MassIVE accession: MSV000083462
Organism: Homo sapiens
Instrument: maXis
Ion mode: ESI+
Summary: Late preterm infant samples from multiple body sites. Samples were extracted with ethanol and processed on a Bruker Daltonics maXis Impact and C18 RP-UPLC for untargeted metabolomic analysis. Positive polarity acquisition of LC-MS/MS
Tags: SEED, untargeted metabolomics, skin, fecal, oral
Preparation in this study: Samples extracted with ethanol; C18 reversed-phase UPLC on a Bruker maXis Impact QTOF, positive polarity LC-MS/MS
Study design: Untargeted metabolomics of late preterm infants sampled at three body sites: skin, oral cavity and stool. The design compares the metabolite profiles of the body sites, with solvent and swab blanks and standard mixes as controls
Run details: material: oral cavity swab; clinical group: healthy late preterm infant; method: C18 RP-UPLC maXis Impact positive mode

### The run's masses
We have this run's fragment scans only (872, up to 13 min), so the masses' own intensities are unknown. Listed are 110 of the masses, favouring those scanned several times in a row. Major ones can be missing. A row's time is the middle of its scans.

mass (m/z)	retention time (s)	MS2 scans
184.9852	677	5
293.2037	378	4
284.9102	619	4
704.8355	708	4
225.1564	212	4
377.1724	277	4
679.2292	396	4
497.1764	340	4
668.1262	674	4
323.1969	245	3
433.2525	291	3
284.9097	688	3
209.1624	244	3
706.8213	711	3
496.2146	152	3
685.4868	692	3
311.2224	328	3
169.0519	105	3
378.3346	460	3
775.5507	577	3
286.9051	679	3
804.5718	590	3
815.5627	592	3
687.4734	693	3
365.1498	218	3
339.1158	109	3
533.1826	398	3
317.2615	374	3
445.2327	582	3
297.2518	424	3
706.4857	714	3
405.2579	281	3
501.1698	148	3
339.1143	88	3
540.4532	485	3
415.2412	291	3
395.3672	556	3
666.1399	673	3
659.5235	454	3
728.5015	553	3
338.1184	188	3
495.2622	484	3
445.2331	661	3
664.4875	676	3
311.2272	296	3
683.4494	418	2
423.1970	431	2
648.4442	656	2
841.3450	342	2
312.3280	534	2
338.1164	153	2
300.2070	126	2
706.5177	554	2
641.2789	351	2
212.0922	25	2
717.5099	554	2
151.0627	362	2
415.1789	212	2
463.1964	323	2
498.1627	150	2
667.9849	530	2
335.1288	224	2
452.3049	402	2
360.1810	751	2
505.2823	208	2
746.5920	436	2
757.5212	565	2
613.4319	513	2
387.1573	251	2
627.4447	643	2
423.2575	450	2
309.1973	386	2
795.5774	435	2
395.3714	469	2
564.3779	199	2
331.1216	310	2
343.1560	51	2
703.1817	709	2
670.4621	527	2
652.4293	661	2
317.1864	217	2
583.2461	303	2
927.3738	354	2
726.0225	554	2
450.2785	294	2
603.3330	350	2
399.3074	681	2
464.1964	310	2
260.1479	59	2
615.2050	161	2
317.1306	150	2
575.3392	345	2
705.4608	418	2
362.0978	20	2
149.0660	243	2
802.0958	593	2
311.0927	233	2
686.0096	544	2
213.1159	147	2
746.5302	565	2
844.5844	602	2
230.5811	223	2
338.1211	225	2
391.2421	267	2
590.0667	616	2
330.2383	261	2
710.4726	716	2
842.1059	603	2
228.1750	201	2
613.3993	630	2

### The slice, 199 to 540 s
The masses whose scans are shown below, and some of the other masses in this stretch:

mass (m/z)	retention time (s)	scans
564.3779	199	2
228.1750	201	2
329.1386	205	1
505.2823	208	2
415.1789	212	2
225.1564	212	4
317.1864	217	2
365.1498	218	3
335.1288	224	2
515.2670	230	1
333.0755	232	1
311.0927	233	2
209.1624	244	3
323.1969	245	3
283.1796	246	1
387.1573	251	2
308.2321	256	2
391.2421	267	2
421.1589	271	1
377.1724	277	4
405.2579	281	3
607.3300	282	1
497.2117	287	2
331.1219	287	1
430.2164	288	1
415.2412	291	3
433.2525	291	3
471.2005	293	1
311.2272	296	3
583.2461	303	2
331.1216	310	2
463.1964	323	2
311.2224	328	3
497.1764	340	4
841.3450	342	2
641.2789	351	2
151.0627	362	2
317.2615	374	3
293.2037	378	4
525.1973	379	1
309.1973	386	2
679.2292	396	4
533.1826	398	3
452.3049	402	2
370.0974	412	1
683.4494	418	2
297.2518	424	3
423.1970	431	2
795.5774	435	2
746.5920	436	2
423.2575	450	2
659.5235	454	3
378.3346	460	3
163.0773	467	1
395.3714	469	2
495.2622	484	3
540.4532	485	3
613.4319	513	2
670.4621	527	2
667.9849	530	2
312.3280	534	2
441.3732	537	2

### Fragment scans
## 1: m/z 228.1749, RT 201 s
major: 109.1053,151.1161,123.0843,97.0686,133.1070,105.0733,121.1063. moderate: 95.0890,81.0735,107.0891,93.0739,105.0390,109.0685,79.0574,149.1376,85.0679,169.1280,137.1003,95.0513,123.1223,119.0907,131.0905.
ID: Not annotated.

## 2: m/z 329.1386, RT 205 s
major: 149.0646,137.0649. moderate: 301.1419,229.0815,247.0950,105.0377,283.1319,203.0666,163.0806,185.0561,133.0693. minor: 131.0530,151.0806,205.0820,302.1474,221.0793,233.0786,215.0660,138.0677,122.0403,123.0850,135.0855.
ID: Tentative composition C19H21O5+. A better scan would help confirm this. Much of the strong signal is not assigned to this ion.

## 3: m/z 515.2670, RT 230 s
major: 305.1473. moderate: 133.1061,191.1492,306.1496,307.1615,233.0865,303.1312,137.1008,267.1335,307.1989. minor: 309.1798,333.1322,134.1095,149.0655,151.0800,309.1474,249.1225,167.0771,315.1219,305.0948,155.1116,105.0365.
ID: Tentative composition C26H43O8S+. Another ion of the same compound would help confirm this. Much of the strong signal is not assigned to this ion.

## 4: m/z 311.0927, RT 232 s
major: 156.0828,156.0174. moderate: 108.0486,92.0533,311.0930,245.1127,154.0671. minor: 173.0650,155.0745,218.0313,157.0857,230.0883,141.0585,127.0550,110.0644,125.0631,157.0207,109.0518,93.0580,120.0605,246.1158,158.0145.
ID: Not annotated.

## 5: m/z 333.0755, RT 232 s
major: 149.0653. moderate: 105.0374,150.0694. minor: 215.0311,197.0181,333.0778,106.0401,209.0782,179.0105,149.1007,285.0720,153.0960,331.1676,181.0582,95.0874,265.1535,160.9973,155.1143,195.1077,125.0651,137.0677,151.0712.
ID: Ranked ion formulas (unconfirmed): C12H17N2O7S+, score 0.23.

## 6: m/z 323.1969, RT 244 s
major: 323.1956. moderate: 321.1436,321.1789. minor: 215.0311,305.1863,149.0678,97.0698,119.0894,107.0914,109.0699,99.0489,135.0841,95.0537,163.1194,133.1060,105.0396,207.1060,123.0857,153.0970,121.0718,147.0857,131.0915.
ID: Losses from the precursor: H2O to 305.1863.

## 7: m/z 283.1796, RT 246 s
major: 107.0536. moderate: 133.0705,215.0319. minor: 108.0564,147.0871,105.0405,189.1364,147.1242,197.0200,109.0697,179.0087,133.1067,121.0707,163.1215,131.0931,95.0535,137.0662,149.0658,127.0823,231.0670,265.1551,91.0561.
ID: Fragments with one fitting formula: 147.1242 C5H15N4O+. Ranked ion formulas (unconfirmed): C10H27N4O3S+, score 0.10.

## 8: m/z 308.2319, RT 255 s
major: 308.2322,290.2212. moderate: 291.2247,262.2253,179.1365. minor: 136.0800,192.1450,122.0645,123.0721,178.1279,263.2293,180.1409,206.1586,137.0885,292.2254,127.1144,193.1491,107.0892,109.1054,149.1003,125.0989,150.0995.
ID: Losses from the precursor: H2O to 290.2212, CH2O2 to 262.2253. Ranked ion formulas (unconfirmed): C17H30N3O2+, score 0.48.

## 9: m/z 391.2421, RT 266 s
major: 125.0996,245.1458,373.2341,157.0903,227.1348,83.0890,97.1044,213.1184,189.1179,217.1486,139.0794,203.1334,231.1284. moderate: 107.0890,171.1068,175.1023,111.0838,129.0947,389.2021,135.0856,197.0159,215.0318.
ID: Losses from the precursor: H2O to 373.2341.

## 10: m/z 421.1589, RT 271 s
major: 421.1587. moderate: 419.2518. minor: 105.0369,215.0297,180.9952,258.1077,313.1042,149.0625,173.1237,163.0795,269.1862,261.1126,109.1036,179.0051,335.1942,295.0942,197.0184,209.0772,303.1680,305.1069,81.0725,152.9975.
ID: Tentative composition C23H26NaO6+. Another ion of the same compound would help confirm this.

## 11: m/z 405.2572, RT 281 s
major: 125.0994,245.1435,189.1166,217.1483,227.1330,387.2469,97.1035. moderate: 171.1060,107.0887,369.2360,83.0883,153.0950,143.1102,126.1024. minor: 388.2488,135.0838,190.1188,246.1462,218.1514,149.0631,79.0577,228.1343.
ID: Losses from the precursor: H2O to 387.2469, 2 H2O to 369.2360.

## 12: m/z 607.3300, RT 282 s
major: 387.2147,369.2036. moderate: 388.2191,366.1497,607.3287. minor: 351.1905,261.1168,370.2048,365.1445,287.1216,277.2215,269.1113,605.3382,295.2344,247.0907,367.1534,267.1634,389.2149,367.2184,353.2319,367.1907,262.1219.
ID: Ranked ion formulas (unconfirmed): C33H53O6P2+, score 0.19.

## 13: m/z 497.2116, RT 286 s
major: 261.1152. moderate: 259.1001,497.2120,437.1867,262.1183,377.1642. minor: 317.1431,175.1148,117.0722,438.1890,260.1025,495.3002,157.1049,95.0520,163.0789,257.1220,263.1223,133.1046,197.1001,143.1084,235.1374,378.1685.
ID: Losses from the precursor: C2H4O2 to 437.1867. Ranked ion formulas (unconfirmed): C27H33N2O5S+, score 0.12.

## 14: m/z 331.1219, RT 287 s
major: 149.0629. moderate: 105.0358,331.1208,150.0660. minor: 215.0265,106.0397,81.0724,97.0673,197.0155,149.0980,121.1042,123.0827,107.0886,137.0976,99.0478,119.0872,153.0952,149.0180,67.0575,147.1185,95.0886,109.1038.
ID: Tentative composition C18H19O6+. A better scan would help confirm this. Much of the strong signal is not assigned to this ion.

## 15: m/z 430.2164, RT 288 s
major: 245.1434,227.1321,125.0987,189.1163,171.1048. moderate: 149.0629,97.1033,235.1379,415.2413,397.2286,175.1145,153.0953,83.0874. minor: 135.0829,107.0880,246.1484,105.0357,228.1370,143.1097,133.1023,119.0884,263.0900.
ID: Fragments with one fitting formula: 97.1033 C7H13+, 83.0874 C6H11+.

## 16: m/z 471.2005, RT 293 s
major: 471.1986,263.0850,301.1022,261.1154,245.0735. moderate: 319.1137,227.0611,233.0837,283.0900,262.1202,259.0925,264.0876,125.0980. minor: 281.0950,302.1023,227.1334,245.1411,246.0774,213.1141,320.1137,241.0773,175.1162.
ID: C24H32NaO8+; most likely C24H32O8 as [M+Na]+. No structure assigned. A better scan would help confirm this. Confidence 0.76.
Peak formulas, by exact mass: 471.1986: C24H32NaO8+ (precursor); 319.1137: C15H20NaO6+ (loss of C9H12O2); 301.1022: C15H18NaO5+ (loss of C9H14O3); 261.1154: C15H17O4+; 259.0925: C13H16NaO4+; 245.1411: C12H21O5+; 233.0837: C13H13O4+; 213.1141: C11H17O4+; 125.0980: C8H13O+

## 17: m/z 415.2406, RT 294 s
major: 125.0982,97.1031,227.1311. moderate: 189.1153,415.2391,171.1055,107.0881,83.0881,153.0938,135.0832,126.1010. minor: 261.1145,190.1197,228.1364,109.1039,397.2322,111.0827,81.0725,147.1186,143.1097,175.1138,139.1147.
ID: Fragments with one fitting formula: 125.0982 C8H13O+, 97.1031 C7H13+.

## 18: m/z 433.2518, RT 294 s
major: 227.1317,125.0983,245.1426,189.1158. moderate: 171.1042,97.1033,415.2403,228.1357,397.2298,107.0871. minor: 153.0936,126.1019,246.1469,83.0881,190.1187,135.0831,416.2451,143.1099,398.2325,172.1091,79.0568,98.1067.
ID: Losses from the precursor: H2O to 415.2403, 2 H2O to 397.2298. Fragments with one fitting formula: 107.0871 C8H11+.

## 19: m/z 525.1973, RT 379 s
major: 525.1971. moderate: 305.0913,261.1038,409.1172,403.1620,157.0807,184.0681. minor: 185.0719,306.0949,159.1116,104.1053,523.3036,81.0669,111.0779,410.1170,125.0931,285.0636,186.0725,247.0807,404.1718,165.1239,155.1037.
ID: Fragments with one fitting formula: 104.1053 C5H14NO+. Commonly read as 104.1053 (choline), though other structures fit.

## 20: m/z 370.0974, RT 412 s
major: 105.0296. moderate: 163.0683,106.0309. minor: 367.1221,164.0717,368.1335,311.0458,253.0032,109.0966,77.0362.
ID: Unassigned.

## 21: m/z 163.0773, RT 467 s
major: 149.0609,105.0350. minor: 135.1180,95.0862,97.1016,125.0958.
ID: Ranked ion formulas (unconfirmed): C10H11O2+, score 0.41.

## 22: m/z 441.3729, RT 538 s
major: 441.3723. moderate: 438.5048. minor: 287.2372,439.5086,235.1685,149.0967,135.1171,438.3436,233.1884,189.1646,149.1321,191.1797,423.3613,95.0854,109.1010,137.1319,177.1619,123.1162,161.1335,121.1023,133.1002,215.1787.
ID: Ion formula C30H49O2+; adduct and structure open. A better scan would help confirm this. Confidence 0.98.
Peak formulas, by exact mass: 441.3723: C30H49O2+ (precursor); 423.3613: C30H47O+ (loss of H2O); 287.2372: C20H31O+ (loss of C10H18O); 235.1685: C15H23O2+; 233.1884: C16H25O+; 215.1787: C16H23+; 191.1797: C14H23+; 189.1646: C14H21+; 161.1335: C12H17+; 149.1321: C11H17+; 149.0967: C10H13O+; 137.1319: C10H17+; 135.1171: C10H15+; 133.1002: C10H13+; 123.1162: C9H15+; 121.1023: C9H13+; 109.1010: C8H13+; 95.0854: C7H11+

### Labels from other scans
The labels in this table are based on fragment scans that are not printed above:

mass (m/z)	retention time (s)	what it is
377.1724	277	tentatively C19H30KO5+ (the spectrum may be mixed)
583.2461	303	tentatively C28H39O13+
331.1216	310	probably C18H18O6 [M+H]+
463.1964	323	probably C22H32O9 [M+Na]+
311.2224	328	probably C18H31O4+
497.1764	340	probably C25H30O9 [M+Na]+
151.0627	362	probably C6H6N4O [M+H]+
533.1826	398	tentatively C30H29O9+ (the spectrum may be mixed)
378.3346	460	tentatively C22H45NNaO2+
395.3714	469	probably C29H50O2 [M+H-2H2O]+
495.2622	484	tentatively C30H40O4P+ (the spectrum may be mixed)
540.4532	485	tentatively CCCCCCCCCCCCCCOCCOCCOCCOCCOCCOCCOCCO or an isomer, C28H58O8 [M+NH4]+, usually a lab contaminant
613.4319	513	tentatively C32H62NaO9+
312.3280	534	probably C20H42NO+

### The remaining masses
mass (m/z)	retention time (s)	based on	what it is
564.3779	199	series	probably a PEG-type polymer or detergent, one of a series 44.026 Da apart in neutral mass
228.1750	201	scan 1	unassigned
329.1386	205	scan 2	tentatively C19H21O5+ (the spectrum may be mixed)
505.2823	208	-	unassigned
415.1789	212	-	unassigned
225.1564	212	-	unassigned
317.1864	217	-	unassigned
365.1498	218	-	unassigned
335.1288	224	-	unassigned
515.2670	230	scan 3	tentatively C26H43O8S+ (the spectrum may be mixed)
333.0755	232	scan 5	unassigned
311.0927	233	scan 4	unassigned
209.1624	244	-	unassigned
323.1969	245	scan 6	unassigned
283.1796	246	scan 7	unassigned
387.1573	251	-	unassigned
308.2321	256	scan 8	unassigned
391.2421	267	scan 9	unassigned
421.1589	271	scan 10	tentatively C23H26NaO6+
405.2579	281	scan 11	unassigned
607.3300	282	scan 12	unassigned
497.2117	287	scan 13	unassigned
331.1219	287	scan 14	tentatively C18H19O6+ (the spectrum may be mixed)
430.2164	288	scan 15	unassigned
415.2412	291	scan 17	unassigned
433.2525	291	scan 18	unassigned
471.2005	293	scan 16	probably C24H32O8 [M+Na]+
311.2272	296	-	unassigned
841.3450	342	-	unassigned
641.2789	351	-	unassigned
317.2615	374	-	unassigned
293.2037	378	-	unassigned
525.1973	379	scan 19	unassigned
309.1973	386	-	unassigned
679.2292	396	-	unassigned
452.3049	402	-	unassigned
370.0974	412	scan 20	unassigned
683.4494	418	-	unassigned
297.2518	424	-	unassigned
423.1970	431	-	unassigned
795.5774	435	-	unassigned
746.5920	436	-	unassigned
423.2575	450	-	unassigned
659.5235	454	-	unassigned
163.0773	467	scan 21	unassigned
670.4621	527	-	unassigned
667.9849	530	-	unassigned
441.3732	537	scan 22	probably C30H49O2+